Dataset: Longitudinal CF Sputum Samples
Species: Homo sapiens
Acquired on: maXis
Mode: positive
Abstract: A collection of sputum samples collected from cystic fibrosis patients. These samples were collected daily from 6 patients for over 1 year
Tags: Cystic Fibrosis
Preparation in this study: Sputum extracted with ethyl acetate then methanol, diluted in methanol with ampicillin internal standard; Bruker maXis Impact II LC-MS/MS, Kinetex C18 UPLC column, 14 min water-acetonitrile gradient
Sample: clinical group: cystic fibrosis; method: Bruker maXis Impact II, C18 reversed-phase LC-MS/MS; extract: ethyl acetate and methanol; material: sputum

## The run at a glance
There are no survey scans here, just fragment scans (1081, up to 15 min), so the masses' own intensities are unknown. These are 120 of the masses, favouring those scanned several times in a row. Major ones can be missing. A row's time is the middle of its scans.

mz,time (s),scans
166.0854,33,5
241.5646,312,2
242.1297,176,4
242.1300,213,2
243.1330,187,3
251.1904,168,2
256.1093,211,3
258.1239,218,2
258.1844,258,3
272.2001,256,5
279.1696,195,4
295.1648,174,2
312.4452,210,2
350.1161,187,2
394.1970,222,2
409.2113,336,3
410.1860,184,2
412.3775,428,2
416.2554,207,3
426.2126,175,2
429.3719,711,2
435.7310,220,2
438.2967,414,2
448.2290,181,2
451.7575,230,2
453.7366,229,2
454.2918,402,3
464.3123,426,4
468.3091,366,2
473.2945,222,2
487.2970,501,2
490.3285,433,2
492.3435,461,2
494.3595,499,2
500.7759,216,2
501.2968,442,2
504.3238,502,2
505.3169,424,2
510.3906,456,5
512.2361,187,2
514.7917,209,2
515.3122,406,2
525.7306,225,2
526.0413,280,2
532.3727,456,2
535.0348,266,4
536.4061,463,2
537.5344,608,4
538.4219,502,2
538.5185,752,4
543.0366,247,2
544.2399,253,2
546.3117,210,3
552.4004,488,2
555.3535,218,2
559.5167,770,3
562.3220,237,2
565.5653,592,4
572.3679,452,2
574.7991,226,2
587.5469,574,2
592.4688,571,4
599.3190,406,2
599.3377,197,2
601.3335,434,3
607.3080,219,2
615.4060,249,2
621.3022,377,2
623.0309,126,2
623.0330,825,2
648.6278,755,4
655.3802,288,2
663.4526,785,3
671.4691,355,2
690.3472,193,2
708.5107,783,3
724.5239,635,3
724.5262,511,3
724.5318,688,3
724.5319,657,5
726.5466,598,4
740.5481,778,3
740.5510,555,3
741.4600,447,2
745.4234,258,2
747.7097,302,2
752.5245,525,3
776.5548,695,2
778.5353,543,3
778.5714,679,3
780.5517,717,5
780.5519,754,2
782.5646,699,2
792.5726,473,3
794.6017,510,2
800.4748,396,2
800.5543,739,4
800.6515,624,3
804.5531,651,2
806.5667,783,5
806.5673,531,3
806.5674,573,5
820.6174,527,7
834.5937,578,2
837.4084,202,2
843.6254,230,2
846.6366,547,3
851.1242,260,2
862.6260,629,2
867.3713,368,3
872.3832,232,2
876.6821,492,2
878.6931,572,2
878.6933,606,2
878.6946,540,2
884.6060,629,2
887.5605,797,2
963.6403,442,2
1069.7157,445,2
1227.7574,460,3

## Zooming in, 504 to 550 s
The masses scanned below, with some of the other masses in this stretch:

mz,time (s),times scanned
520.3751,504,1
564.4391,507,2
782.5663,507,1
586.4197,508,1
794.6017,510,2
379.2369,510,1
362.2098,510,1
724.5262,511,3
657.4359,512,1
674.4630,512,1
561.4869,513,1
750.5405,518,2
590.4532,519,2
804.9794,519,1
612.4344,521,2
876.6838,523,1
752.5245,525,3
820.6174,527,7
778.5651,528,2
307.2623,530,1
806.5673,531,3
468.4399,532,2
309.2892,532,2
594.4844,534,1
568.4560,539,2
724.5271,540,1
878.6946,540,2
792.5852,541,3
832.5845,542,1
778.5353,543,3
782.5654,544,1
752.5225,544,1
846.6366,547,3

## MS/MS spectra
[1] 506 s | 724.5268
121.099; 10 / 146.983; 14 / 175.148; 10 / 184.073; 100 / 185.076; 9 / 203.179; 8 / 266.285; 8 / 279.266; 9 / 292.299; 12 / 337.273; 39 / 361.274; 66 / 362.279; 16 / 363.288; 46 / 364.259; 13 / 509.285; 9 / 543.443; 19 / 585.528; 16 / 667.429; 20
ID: Ion formula C41H75NO7P+; adduct and structure open.
Peak assignments:
- m/z 364.259 C18H39NO4P+
- m/z 363.288 C23H39O3+
- m/z 361.274 C26H35N+•
- m/z 337.273 C21H37O3+
- m/z 292.299 C20H38N+
- m/z 279.266 C19H35O+
- m/z 203.179 C15H23+
- m/z 146.983 C4H4O4P+
- m/z 121.099 C9H13+

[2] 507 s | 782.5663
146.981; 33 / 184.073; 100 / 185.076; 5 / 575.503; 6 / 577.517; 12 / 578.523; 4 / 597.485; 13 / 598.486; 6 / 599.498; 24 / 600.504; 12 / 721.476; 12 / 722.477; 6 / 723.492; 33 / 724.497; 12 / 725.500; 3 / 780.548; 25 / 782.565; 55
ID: Best ion formula, uncertain: C42H82NNaO8P+. Class: Glycerophospholipids.
Peak assignments:
- m/z 782.565 C42H82NNaO8P+ precursor
- m/z 600.504 C33H72NNaO4P+
- m/z 597.485 C39H65O4+
- m/z 577.517 C37H69O4+
- m/z 146.981 C2H5NaO4P+

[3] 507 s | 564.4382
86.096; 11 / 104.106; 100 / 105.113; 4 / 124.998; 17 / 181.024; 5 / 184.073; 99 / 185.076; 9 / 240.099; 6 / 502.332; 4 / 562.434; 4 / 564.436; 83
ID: Tentatively the lipid LPC O-22:1 (C30H62NO6P, [M+H]+).
Peak assignments:
- m/z 564.436 C30H63NO6P+ precursor
- m/z 240.099 C8H19NO5P+
- m/z 181.024 C5H10O5P+
- m/z 104.106 C5H14NO+
- m/z 86.096 C5H12N+

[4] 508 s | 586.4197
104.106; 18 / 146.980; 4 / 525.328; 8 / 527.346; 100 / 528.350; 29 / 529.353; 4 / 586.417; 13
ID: Comes out with scan 3, and the two masses fit one molecule, C30H62NO6P, as [M+H]+ there and [M+Na]+ here. So this ion is probably C30H62NNaO6P+.

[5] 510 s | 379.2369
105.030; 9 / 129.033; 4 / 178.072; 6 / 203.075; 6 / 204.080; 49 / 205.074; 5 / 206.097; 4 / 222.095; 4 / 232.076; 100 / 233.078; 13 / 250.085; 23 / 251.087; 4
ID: [M+NH4]+ of C24H27NO2, probably Octocrylene, CCCCC(CC)COC(=O)C(C#N)=C(c1ccccc1)c1ccccc1. Much of the strong signal is not assigned to this ion.

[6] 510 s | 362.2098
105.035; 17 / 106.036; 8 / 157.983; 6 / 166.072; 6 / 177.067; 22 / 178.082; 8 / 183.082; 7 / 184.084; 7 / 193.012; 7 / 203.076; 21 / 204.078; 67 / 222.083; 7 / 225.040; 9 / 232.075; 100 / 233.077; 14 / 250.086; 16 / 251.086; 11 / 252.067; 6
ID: Appears at about the same time as scan 5, and the two masses fit one molecule, C24H27NO2, as [M+NH4]+ there and [M+H]+ here. That would make the ion C24H28NO2+.

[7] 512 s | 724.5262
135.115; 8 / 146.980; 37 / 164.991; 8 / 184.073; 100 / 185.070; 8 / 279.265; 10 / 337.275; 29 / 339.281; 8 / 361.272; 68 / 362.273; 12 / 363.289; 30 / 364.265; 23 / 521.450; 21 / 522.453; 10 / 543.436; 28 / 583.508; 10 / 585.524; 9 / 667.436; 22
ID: Ion formula C41H75NO7P+; adduct and structure open. Class: Glycerophospholipids.
Peak assignments:
- m/z 543.436 C35H59O4+
- m/z 363.289 C26H37N+•
- m/z 361.272 C23H37O3+
- m/z 337.275 C24H35N+•

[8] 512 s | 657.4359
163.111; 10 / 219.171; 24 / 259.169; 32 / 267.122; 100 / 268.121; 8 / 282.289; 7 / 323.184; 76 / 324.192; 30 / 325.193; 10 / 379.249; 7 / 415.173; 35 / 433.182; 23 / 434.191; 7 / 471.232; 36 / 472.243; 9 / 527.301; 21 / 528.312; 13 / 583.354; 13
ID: Ion formula C39H61O8+; adduct and structure open.

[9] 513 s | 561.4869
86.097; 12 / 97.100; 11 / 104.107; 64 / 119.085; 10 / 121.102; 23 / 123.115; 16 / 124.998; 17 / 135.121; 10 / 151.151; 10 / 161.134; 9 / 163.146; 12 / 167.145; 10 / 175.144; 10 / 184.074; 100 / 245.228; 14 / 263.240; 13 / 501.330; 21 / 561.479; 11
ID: By mass alone: 119.085 C9H11+, 104.107 C5H14NO+, 97.100 C7H13+. Possible markers: 104.107 (choline).

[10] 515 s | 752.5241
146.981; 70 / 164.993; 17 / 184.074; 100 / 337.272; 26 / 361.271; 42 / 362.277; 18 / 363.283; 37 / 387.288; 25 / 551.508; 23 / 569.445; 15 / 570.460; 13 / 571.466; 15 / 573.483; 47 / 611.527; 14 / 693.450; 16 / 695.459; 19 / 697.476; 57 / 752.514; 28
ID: Losses from the precursor: C3H9N to 693.450.

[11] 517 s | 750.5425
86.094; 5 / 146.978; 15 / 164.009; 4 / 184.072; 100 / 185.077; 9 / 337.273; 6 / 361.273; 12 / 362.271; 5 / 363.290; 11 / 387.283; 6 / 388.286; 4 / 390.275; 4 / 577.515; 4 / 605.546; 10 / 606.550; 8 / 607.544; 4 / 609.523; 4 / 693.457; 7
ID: Ion formula C43H77NO7P+; adduct and structure open.
Peak assignments:
- m/z 605.546 C39H73O4+
- m/z 363.290 C26H37N+•
- m/z 361.273 C23H37O3+

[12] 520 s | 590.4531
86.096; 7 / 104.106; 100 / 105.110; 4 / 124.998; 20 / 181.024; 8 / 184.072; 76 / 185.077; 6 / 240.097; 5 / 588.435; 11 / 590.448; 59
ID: C32H65NO6P+; most likely C32H64NO6P as [M+H]+. No structure assigned.
Peak assignments:
- m/z 590.448 C32H65NO6P+ precursor
- m/z 124.998 C2H6O4P+
- m/z 104.106 C5H14NO+
- m/z 86.096 C5H12N+

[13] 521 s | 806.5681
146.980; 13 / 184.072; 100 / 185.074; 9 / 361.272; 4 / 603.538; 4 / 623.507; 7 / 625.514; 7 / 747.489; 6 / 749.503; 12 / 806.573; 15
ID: C46H81NO8P+; most likely C46H80NO8P as [M+H]+. No structure assigned. Class: Glycerophospholipids.
Peak assignments:
- m/z 806.573 C46H81NO8P+ precursor
- m/z 747.489 C43H72O8P+ (C3H9N lost)

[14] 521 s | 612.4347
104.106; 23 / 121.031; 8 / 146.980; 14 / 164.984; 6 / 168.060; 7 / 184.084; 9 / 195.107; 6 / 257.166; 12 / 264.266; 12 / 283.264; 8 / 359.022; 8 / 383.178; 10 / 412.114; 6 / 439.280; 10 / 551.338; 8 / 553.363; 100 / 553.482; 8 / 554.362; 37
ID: Elutes with scan 12, and together they fit one molecule, C32H64NO6P, as [M+H]+ there and [M+Na]+ here. That would make the ion C32H64NNaO6P+.

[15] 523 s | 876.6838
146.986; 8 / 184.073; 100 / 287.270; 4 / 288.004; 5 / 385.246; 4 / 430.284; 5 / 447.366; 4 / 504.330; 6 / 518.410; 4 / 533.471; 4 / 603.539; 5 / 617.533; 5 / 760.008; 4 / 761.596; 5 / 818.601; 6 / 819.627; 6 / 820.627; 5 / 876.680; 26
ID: Probably PC O-44:6, C52H94NO7P, as [M+H]+.
Peak assignments:
- m/z 876.680 C52H95NO7P+ precursor
- m/z 818.601 C48H85NO7P+ (C4H10 lost)
- m/z 761.596 C50H82O3P+

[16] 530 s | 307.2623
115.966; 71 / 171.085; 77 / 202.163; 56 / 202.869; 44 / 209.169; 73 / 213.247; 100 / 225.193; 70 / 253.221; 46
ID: Ion formula C20H35O2+; adduct and structure open. This scan alone may not settle the call. Much of the strong signal is not assigned to this ion.

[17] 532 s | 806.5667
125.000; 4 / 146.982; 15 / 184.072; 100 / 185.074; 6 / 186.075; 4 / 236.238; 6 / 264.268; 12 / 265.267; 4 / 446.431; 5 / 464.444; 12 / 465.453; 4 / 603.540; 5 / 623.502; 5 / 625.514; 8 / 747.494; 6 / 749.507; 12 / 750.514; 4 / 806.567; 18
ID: C46H81NO8P+; most likely C46H80NO8P as [M+H]+. No structure assigned.
Peak assignments:
- m/z 806.567 C46H81NO8P+ precursor
- m/z 749.507 C43H74O8P+ (C3H7N lost)
- m/z 747.494 C43H72O8P+ (C3H9N lost)
- m/z 464.444 C30H58NO2+
- m/z 446.431 C30H56NO+

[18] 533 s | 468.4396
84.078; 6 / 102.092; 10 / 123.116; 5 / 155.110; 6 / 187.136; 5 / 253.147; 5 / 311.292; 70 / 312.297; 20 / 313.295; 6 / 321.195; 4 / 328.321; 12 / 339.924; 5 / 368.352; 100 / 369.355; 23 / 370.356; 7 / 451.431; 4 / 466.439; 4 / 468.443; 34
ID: Ion formula C29H58NO3+; adduct and structure open. This scan alone may not settle the call.

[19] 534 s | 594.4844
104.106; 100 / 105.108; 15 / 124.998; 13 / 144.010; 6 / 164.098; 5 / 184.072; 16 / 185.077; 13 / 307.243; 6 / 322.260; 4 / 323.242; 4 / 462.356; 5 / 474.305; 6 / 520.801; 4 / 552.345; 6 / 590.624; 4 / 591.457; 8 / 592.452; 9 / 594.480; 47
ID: Tentatively the lipid LPC O-24:0 (C32H68NO6P, [M+H]+). This scan alone may not settle the call.
Peak assignments:
- m/z 594.480 C32H69NO6P+ precursor
- m/z 104.106 C5H14NO+

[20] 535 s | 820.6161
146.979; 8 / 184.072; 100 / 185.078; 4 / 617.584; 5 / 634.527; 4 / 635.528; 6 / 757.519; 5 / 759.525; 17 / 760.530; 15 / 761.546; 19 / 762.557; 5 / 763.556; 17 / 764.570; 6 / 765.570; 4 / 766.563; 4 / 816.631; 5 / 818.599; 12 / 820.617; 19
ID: Probably PC O-40:6, C48H86NO7P, as [M+H]+. This scan alone may not settle the call.
Peak assignments:
- m/z 820.617 C48H87NO7P+ precursor
- m/z 763.556 C45H80O7P+ (C3H7N lost)
- m/z 761.546 C45H78O7P+ (C3H9N lost)
- m/z 634.527 C39H73NO3P+
- m/z 617.584 C41H77O3+

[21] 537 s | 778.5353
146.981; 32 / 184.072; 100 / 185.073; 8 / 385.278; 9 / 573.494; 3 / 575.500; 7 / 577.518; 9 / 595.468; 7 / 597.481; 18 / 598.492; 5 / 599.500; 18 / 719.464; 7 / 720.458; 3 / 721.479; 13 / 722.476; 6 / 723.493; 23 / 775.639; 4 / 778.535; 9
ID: [M+H]+ of PC 36:6, C44H76NO8P.
Peak assignments:
- m/z 778.535 C44H77NO8P+ precursor
- m/z 723.493 C41H72O8P+ (C3H5N lost)
- m/z 599.500 C39H67O4+
- m/z 598.492 C35H69NO4P+
- m/z 575.500 C37H67O4+

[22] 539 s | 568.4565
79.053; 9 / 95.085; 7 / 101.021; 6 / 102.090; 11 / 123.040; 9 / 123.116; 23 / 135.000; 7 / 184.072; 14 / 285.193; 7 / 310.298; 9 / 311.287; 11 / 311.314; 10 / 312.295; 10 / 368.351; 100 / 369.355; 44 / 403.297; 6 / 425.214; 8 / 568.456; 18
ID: C33H62NO6+; most likely C33H61NO6 as [M+H]+. No structure assigned. This scan alone may not settle the call.
Peak assignments:
- m/z 568.456 C33H62NO6+ precursor
- m/z 368.351 C23H46NO2+
- m/z 123.116 C9H15+
- m/z 102.090 C5H12NO+
- m/z 95.085 C7H11+
- m/z 79.053 C6H7+
Possible structures for C33H61NO6 [M+H]+ (probability):
- CCCCCCCCCCCCCCCCCC(=O)OCCN1C(C)(C)CC(OC(=O)CCC(=O)O)CC1(C)C (in silico) (0.18)
- something else (0.82)

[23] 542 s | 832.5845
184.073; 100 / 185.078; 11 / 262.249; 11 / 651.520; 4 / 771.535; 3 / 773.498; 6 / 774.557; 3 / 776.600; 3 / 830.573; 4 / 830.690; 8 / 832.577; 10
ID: phosphatidylcholine; PC 40:7; C48H82NO8P; [M+H]+.

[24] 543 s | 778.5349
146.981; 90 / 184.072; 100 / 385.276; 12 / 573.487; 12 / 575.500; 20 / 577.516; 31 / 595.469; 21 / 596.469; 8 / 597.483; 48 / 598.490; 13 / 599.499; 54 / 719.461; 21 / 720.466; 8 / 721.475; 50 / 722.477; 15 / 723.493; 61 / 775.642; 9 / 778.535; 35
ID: [M+H]+ of PC 36:6, C44H76NO8P.
Peak assignments:
- m/z 778.535 C44H77NO8P+ precursor
- m/z 723.493 C41H72O8P+ (C3H5N lost)
- m/z 721.475 C41H70O8P+ (C3H7N lost)
- m/z 719.461 C41H68O8P+ (C3H9N lost)
- m/z 599.499 C39H67O4+
- m/z 595.469 C39H63O4+
- m/z 577.516 C37H69O4+
- m/z 575.500 C37H67O4+

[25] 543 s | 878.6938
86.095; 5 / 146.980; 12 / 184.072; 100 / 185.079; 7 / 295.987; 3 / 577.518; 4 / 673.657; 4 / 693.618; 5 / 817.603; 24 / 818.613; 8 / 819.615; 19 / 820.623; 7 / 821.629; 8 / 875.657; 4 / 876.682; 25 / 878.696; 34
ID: Tentatively the lipid PC O-44:5 (C52H96NO7P, [M+H]+). This scan alone may not settle the call.
Peak assignments:
- m/z 878.696 C52H97NO7P+ precursor
- m/z 86.095 C5H12N+

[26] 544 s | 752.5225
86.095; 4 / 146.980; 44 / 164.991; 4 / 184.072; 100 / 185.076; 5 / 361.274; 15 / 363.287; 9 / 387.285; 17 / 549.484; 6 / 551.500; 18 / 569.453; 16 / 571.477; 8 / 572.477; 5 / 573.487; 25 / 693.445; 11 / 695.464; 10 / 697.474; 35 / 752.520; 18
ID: Best ion formula, uncertain: C40H76NNaO8P+.
Peak assignments:
- m/z 752.520 C40H76NNaO8P+ precursor
- m/z 693.445 C37H67NaO8P+ (C3H9N lost)
- m/z 569.453 C37H61O4+
- m/z 387.285 C23H40NaO3+
- m/z 363.287 C23H39O3+
- m/z 361.274 C26H35N+•
- m/z 164.991 C2H7NaO5P+
- m/z 146.980 C2H5NaO4P+

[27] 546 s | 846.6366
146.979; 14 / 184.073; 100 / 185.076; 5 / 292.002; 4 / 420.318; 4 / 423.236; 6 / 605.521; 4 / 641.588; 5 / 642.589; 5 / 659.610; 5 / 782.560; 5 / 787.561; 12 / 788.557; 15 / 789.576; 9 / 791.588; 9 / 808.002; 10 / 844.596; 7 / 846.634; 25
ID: Best ion formula, uncertain: C50H89NO7P+.

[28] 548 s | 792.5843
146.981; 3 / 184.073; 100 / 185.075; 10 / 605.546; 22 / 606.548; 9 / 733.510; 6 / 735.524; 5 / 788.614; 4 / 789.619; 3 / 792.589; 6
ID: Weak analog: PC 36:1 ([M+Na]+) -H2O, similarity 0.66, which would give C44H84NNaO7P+.

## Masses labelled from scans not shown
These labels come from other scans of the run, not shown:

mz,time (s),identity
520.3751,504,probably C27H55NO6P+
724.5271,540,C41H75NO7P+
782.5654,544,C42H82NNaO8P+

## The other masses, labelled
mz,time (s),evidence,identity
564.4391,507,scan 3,"tentatively LPC O-22:1, C30H62NO6P [M+H]+"
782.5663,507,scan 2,tentatively C42H82NNaO8P+
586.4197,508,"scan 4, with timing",probably [M+Na]+ of the molecule that gives 564.4391 (tentatively LPC O-22:1)
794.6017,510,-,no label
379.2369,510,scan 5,"likely Octocrylene, C24H27NO2 [M+NH4]+ (the spectrum may be mixed), usually a lab contaminant"
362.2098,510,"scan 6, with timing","probably [M+H]+ of the molecule that gives 379.2369 (likely Octocrylene), usually a lab contaminant"
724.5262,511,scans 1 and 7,C41H75NO7P+
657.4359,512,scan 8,probably C39H61O8+
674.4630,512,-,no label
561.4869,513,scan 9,no label
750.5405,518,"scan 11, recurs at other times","C43H77NO7P+ (perhaps background, or a peak's tail)"
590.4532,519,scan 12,probably C32H64NO6P [M+H]+
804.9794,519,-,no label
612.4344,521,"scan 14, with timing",probably [M+Na]+ of the molecule that gives 590.4532 (C32H64NO6P)
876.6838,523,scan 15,"likely PC O-44:6, C52H94NO7P [M+H]+"
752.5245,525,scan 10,no label
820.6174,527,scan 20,"likely PC O-40:6, C48H86NO7P [M+H]+"
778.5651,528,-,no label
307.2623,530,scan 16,probably C20H35O2+ (the spectrum may be mixed)
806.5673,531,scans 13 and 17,probably C46H80NO8P [M+H]+
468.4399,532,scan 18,probably C29H58NO3+
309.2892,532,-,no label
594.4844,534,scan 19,"tentatively LPC O-24:0, C32H68NO6P [M+H]+"
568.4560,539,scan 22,probably C33H61NO6 [M+H]+
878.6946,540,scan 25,"tentatively PC O-44:5, C52H96NO7P [M+H]+"
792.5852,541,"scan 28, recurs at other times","no label (perhaps background, or a peak's tail)"
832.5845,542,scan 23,"PC 40:7, C48H82NO8P [M+H]+"
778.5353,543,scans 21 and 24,"PC 36:6, C44H76NO8P [M+H]+"
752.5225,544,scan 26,tentatively C40H76NNaO8P+
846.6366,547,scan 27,tentatively C50H89NO7P+

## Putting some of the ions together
- At 507 s, 2 masses probably come from one molecule, tentatively LPC O-22:1 (C30H62NO6P): 564.4391 [M+H]+ and 586.4197 [M+Na]+.
- At 510 s, 2 masses probably come from one molecule, likely Octocrylene (C24H27NO2), usually a lab contaminant: 379.2369 [M+NH4]+ and 362.2098 [M+H]+.
- At 519 s, 2 masses probably come from one molecule, C32H64NO6P: 590.4532 [M+H]+ and 612.4344 [M+Na]+.